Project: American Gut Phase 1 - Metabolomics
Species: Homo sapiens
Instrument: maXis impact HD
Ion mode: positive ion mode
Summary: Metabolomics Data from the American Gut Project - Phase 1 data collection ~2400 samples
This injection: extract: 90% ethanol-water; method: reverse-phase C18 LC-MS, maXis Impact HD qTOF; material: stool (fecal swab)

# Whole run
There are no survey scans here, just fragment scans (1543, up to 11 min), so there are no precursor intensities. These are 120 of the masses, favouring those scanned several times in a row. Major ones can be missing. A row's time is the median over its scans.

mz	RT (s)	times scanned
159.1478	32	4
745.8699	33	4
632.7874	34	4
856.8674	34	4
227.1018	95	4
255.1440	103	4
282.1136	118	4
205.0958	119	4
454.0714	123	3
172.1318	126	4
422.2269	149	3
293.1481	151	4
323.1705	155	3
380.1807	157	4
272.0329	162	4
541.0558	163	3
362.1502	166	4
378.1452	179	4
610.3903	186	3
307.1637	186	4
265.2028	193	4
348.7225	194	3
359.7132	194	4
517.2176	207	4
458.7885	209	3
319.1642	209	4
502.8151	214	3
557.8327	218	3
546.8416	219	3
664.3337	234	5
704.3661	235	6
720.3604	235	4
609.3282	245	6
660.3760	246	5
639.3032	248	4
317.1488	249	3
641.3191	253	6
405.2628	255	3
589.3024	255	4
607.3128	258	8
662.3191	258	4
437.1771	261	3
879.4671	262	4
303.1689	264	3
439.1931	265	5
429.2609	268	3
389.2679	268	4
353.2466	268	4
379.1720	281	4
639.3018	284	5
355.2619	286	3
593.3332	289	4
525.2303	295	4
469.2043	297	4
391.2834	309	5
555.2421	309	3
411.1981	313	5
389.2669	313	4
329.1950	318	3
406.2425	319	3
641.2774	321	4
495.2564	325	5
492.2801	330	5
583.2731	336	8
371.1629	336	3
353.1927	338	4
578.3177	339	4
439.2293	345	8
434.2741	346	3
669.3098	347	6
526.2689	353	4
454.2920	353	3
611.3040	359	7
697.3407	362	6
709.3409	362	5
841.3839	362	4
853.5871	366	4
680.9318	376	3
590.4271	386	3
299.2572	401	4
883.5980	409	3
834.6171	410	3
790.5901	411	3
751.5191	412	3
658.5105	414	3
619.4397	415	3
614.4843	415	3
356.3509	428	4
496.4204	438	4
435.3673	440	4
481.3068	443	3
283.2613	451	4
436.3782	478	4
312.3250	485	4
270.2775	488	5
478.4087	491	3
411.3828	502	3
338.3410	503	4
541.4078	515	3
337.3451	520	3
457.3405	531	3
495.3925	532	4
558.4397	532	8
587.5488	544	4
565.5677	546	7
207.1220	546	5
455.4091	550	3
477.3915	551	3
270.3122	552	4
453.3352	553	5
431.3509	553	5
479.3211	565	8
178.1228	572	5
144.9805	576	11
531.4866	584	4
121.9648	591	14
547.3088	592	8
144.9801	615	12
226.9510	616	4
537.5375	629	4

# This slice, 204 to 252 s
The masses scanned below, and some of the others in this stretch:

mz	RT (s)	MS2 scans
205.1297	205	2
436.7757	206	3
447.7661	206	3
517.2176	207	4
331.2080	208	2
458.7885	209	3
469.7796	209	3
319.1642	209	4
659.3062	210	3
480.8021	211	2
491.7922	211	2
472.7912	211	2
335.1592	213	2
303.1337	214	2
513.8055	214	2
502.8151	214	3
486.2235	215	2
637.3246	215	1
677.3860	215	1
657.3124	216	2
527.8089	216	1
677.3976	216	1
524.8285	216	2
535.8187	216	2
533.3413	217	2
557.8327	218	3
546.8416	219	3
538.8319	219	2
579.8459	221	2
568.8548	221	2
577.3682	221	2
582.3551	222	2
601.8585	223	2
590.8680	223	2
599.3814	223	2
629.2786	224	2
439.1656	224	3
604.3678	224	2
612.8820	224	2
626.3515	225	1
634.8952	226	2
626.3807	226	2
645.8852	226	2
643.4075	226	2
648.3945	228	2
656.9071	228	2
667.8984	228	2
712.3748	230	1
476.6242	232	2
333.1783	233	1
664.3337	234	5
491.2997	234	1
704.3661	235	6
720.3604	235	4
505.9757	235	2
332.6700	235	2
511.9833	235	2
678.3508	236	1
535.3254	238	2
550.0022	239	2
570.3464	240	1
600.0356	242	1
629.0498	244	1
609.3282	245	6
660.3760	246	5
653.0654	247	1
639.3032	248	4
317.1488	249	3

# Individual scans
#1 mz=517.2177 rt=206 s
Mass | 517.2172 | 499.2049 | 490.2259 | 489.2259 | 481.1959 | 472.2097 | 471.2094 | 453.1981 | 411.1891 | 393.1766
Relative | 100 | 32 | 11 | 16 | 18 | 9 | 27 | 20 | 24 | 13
Losses from the precursor: H2O to 499.2049, 2 H2O to 481.1959, CH2O2 to 471.2094.

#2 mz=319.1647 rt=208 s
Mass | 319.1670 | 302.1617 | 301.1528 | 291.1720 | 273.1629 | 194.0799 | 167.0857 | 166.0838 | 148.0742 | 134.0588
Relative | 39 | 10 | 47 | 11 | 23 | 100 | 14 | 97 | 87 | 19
Ion C17H23N2O4+, likely [M+H]+ of C17H22N2O4; structure open.

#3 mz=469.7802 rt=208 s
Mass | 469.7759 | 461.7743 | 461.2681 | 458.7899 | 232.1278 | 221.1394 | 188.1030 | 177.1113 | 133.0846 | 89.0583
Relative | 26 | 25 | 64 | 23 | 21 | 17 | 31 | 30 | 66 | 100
Not annotated.

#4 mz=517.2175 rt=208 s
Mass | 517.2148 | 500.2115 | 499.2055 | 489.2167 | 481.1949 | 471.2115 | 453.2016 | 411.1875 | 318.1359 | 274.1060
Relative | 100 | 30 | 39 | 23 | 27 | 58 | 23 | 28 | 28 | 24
Losses from the precursor: H2O to 499.2055, 2 H2O to 481.1949, CH2O2 to 471.2115, CH2O2 + H2O to 453.2016. Formula candidates: C26H33N2O9+, score 0.71. Top candidate: [M+H]+ of C26H32N2O9. If C26H33N2O9+: assigned ions: 499.2055 C26H31N2O8+, 481.1949 C26H29N2O7+, 471.2115 C25H31N2O7+, 453.2016 C25H29N2O6+, 274.1060 C15H16NO4+.

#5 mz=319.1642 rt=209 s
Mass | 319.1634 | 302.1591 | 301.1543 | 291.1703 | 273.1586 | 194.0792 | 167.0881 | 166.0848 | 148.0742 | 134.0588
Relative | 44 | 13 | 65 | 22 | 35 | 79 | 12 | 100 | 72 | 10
Tentative composition C17H23N2O4+. This scan alone may not settle the call.

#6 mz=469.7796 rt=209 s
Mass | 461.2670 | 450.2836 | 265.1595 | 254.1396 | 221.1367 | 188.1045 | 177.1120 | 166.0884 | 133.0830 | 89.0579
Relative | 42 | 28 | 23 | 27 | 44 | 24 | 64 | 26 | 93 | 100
No confident match or formula.

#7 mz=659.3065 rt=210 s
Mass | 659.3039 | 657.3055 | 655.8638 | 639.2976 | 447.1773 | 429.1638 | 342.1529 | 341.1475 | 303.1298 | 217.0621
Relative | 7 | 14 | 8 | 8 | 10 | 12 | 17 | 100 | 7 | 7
Comes out with scan 2, and together they fit one molecule, C17H22N2O4, as [M+H]+ there and [2M+Na]+ here. That would make the ion C34H44N4NaO8+.
Assigned peaks:
- 217.0621 = C14H10NaO+
- 659.3039 = C34H44N4NaO8+ (precursor)

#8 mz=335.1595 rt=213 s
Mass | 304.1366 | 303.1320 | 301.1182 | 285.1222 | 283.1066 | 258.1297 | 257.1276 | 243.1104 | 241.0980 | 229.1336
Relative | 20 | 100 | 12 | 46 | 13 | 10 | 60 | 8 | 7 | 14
Ion C17H23N2O5+, likely [M+H]+ of C17H22N2O5; structure open.
Assigned peaks:
- 229.1336 = C14H17N2O+
- 241.0980 = C14H13N2O2+
- 257.1276 = C15H17N2O2+
- 283.1066 = C16H15N2O3+
- 285.1222 = C16H17N2O3+
- 301.1182 = C16H17N2O4+
- 303.1320 = C16H19N2O4+

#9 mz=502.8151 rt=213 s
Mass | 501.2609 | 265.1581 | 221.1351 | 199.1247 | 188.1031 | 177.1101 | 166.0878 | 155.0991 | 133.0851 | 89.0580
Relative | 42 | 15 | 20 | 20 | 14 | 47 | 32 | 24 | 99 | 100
Unassigned.

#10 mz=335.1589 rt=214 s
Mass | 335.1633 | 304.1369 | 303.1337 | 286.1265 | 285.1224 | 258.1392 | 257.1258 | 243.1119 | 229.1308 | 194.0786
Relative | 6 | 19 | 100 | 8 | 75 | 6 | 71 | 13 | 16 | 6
Ion C17H23N2O5+, likely [M+H]+ of C17H22N2O5; structure open.
Assigned peaks:
- 243.1119 = C14H15N2O2+
- 257.1258 = C12H19NO5+•
- 285.1224 = C16H17N2O3+
- 303.1337 = C16H19N2O4+
- 335.1633 = C17H23N2O5+ (precursor)

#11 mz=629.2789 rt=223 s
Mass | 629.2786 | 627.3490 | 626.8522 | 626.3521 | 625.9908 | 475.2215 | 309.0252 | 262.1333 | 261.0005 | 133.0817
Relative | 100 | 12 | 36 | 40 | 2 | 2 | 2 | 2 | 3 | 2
Tentative composition C28H46NaO14+. This ion alone may not settle the call.

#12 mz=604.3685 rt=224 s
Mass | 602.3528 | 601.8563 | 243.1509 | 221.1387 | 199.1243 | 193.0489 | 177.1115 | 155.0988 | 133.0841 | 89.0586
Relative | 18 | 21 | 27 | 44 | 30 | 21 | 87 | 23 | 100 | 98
The ion is C30H54NO11+. This scan alone may not settle the call.
Assigned peaks:
- 89.0586 = C4H9O2+
- 177.1115 = C8H17O4+
- 193.0489 = C10H9O4+
- 221.1387 = C10H21O5+

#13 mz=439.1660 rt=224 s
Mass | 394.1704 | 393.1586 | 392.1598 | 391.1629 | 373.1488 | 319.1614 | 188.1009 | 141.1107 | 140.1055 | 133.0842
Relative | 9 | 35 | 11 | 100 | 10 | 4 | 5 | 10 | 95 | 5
Losses from the precursor: CH2O2 to 393.1586, CH4S to 391.1629.

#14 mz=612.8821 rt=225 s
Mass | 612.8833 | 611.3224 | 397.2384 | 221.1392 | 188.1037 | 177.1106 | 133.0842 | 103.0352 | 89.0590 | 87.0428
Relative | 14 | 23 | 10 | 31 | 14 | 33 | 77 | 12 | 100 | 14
Small ions: 89.0590 C4H9O2+. Possible markers: 89.0590 (polyethylene glycol unit).

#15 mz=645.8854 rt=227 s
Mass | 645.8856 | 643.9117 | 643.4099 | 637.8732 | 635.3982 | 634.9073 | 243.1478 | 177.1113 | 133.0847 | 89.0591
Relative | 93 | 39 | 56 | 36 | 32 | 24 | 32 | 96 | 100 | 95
Small ions: 89.0591 C4H9O2+. Possible markers: 89.0591 (polyethylene glycol unit).

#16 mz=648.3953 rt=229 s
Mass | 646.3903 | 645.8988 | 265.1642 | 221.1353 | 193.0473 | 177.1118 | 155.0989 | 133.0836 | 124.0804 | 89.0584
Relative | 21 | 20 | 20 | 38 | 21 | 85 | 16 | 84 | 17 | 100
Tentative composition C32H58NO12+. This scan alone may not settle the call.

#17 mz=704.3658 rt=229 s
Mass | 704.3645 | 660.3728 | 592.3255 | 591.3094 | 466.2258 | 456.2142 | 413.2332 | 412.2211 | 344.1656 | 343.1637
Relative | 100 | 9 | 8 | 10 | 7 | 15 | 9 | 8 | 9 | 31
Losses from the precursor: CO2 to 660.3728.

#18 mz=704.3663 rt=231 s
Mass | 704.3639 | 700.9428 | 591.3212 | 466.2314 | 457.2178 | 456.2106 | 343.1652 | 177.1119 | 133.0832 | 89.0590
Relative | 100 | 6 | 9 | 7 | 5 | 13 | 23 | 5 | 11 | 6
Small ions: 89.0590 C4H9O2+. Possible markers: 89.0590 (polyethylene glycol unit).

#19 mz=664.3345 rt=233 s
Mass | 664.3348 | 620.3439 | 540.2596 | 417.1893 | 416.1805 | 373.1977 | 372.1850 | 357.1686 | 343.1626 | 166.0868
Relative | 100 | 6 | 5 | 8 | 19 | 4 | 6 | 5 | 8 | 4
Losses from the precursor: CO2 to 620.3439. Small ions: 166.0868 C9H12NO2+.

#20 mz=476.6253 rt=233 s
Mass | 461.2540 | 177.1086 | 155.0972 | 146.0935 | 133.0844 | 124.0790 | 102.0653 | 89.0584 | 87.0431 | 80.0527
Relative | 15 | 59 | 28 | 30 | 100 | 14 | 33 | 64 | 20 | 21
Small ions: 102.0653 C3H8N3O+, 87.0431 C4H7O2+.

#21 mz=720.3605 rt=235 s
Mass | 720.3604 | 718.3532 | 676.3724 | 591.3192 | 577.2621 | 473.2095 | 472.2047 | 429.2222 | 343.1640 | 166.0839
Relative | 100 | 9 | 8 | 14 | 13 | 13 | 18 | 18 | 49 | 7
Losses from the precursor: CO2 to 676.3724, C5H7NO3 to 591.3192.

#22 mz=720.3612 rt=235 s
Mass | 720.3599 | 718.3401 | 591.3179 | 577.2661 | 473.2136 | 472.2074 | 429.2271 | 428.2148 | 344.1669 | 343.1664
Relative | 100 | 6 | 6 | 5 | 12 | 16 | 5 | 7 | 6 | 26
Losses from the precursor: C5H7NO3 to 591.3179.

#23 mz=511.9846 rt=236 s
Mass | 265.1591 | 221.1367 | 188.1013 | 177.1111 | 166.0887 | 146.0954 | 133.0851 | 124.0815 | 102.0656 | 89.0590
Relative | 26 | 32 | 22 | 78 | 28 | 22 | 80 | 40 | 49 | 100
Small ions: 146.0954 C10H12N+, 102.0656 C3H8N3O+, 89.0590 C4H9O2+. Possible markers: 89.0590 (polyethylene glycol unit).

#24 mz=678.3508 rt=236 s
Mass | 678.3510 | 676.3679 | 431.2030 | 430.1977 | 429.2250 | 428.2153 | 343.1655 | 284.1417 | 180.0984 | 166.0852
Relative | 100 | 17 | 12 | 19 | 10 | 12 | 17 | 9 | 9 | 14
Tentative composition C36H48N5O8+.
Assigned peaks:
- 166.0852 = C9H12NO2+
- 180.0984 = C5H14N3O4+
- 284.1417 = C21H18N+
- 343.1655 = C19H23N2O4+
- 430.1977 = C22H28N3O6+
- 431.2030 = C24H31O7+
- 678.3510 = C36H48N5O8+ (precursor)
Structure candidates for C36H44N4O8 [M+NH4]+, most likely first:
- coproporphyrinogen III, Cc1c2[nH]c(c1CCC(=O)O)Cc1[nH]c(c(CCC(=O)O)c1C)Cc1[nH]c(c(CCC(=O)O)c1C)Cc1[nH]c(c(C)c1CCC(=O)O)C2 (18%)
- Coproporphyrinogen I, Cc1c2[nH]c(c1CCC(=O)O)Cc1[nH]c(c(CCC(=O)O)c1C)Cc1[nH]c(c(CCC(=O)O)c1C)Cc1[nH]c(c(CCC(=O)O)c1C)C2 (3%)
- not listed (79%)

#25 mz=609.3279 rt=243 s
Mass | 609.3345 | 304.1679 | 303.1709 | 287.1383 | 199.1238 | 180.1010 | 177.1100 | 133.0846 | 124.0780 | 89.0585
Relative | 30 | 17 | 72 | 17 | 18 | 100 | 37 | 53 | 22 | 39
Ion C33H45N4O7+, likely [M+H]+ of C33H44N4O7; structure open. Likely class: Tetrapyrroles and derivatives.
Assigned peaks:
- 180.1010 = C10H14NO2+
- 199.1238 = C13H15N2+
- 287.1383 = C16H19N2O3+
- 303.1709 = C17H23N2O3+
- 304.1679 = C21H22NO+

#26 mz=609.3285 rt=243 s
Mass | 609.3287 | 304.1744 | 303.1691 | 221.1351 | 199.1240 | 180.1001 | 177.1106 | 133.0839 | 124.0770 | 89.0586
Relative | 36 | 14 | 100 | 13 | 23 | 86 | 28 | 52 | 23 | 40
Tentative composition C33H45N4O7+. This scan alone may not settle the call.
Assigned peaks:
- 180.1001 = C8H12N4O+•
- 303.1691 = C17H23N2O3+
- 609.3287 = C33H45N4O7+ (precursor)

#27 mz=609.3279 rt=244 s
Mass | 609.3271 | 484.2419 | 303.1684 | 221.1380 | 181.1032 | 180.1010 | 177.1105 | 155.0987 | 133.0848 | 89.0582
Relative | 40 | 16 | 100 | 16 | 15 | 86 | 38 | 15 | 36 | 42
Ion C33H45N4O7+, likely [M+H]+ of C33H44N4O7; structure open. This scan alone may not settle the call.
Assigned peaks:
- 180.1010 = C10H14NO2+
- 303.1684 = C17H23N2O3+
- 484.2419 = C26H34N3O6+
- 609.3271 = C33H45N4O7+ (precursor)

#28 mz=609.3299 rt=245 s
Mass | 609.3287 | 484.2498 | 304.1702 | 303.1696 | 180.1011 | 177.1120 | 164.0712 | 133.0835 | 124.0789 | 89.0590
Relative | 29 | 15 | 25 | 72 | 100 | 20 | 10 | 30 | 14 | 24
Ion C33H45N4O7+, likely [M+H]+ of C33H44N4O7; structure open. This scan alone may not settle the call.
Assigned peaks:
- 164.0712 = C9H10NO2+
- 180.1011 = C10H14NO2+
- 303.1696 = C17H23N2O3+
- 484.2498 = C31H34NO4+

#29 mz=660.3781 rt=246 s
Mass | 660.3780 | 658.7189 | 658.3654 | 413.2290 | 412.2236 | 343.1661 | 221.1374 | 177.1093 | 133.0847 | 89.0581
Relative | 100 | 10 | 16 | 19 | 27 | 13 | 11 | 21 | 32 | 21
Unknown.

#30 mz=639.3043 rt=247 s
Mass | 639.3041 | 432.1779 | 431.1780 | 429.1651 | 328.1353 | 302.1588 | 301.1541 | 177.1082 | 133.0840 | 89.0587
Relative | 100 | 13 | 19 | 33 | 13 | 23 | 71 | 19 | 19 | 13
Small ions: 89.0587 C4H9O2+. Possible markers: 89.0587 (polyethylene glycol unit).

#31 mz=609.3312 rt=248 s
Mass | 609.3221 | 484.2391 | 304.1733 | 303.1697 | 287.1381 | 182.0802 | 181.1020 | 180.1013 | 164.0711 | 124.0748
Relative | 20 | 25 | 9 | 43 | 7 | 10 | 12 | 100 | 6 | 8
Ion C33H45N4O7+, likely [M+H]+ of C33H44N4O7; structure open. Likely class: Tetrapyrroles and derivatives.
Assigned peaks:
- 124.0748 = C7H10NO+
- 164.0711 = C9H10NO2+
- 180.1013 = C10H14NO2+
- 182.0802 = C9H12NO3+
- 287.1381 = C16H19N2O3+
- 303.1697 = C17H23N2O3+
- 609.3221 = C33H45N4O7+ (precursor)

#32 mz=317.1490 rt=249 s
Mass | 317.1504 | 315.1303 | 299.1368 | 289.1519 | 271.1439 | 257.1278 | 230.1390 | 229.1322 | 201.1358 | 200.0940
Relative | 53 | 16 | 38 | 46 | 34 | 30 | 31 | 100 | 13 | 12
Ion C17H21N2O4+, likely [M+H]+ of C17H20N2O4; structure open.
Assigned peaks:
- 200.0940 = C12H12N2O+•
- 229.1322 = C14H17N2O+
- 257.1278 = C15H17N2O2+
- 271.1439 = C16H19N2O2+
- 299.1368 = C17H19N2O3+
- 317.1504 = C17H21N2O4+ (precursor)

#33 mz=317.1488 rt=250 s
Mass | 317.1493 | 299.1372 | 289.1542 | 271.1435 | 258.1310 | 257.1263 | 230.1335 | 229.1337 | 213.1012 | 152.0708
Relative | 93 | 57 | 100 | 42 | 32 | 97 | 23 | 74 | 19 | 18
Ion C17H21N2O4+, likely [M+H]+ of C17H20N2O4; structure open.
Assigned peaks:
- 152.0708 = C8H10NO2+
- 213.1012 = C13H13N2O+
- 229.1337 = C14H17N2O+
- 271.1435 = C16H19N2O2+
- 289.1542 = C16H21N2O3+
- 299.1372 = C17H19N2O3+
- 317.1493 = C17H21N2O4+ (precursor)

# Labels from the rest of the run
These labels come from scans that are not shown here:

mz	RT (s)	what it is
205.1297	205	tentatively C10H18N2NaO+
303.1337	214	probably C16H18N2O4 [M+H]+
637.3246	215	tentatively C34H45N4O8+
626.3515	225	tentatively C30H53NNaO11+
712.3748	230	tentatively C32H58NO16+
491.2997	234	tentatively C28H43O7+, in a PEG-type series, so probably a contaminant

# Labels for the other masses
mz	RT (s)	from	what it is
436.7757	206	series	likely an ethoxylated polymer, in a series with steps of C2H4O
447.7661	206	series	likely an ethoxylated polymer, in a series with steps of C2H4O
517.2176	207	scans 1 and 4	not assigned
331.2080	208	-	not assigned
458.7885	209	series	likely an ethoxylated polymer, in a series with steps of C2H4O
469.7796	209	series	likely an ethoxylated polymer, in a series with steps of C2H4O
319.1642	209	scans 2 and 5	probably C17H22N2O4 [M+H]+
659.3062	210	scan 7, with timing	probably [2M+Na]+ of the molecule that gives 319.1642 (C17H22N2O4)
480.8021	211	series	likely an ethoxylated polymer, in a series with steps of C2H4O
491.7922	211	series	likely an ethoxylated polymer, in a series with steps of C2H4O
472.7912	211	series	likely an ethoxylated polymer, in a series with steps of C2H4O
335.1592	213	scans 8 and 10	probably C17H22N2O5 [M+H]+
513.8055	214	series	likely an ethoxylated polymer, in a series with steps of C2H4O
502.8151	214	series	likely an ethoxylated polymer, in a series with steps of C2H4O
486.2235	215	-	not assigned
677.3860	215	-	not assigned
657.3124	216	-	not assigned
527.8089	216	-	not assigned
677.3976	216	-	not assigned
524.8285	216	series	likely an ethoxylated polymer, in a series with steps of C2H4O
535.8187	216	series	likely an ethoxylated polymer, in a series with steps of C2H4O
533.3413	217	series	likely an ethoxylated polymer, in a series with steps of C2H4O
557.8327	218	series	likely an ethoxylated polymer, in a series with steps of C2H4O
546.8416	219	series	likely an ethoxylated polymer, in a series with steps of C2H4O
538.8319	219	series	likely an ethoxylated polymer, in a series with steps of C2H4O
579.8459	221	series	likely an ethoxylated polymer, in a series with steps of C2H4O
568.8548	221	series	likely an ethoxylated polymer, in a series with steps of C2H4O
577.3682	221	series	likely an ethoxylated polymer, in a series with steps of C2H4O
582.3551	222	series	likely an ethoxylated polymer, in a series with steps of C2H4O
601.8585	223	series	likely an ethoxylated polymer, in a series with steps of C2H4O
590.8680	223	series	likely an ethoxylated polymer, in a series with steps of C2H4O
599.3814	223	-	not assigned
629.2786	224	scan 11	tentatively C28H46NaO14+
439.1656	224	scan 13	not assigned
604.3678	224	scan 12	probably C30H54NO11+, in a PEG-type series, so probably a contaminant
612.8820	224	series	likely an ethoxylated polymer, in a series with steps of C2H4O
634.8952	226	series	likely an ethoxylated polymer, in a series with steps of C2H4O
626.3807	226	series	likely an ethoxylated polymer, in a series with steps of C2H4O
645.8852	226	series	likely an ethoxylated polymer, in a series with steps of C2H4O
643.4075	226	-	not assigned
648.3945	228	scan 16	tentatively C32H58NO12+, in a PEG-type series, so probably a contaminant
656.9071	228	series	likely an ethoxylated polymer, in a series with steps of C2H4O
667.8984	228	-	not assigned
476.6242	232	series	likely an ethoxylated polymer, in a series with steps of C2H4O
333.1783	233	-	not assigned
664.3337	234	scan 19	not assigned
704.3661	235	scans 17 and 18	not assigned
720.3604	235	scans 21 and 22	not assigned
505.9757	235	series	likely an ethoxylated polymer, in a series with steps of C2H4O
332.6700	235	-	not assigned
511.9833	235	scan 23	not assigned
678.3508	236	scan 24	tentatively C36H48N5O8+
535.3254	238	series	likely an ethoxylated polymer, in a series with steps of C2H4O
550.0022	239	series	likely an ethoxylated polymer, in a series with steps of C2H4O
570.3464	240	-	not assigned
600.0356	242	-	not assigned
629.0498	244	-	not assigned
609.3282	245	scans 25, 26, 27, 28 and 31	probably C33H44N4O7 [M+H]+
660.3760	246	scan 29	not assigned
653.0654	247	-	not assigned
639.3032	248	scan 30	not assigned
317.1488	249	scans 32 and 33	probably C17H20N2O4 [M+H]+

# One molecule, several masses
- At 209 s, 2 masses probably come from one molecule, C17H22N2O4: 319.1642 [M+H]+ and 659.3062 [2M+Na]+.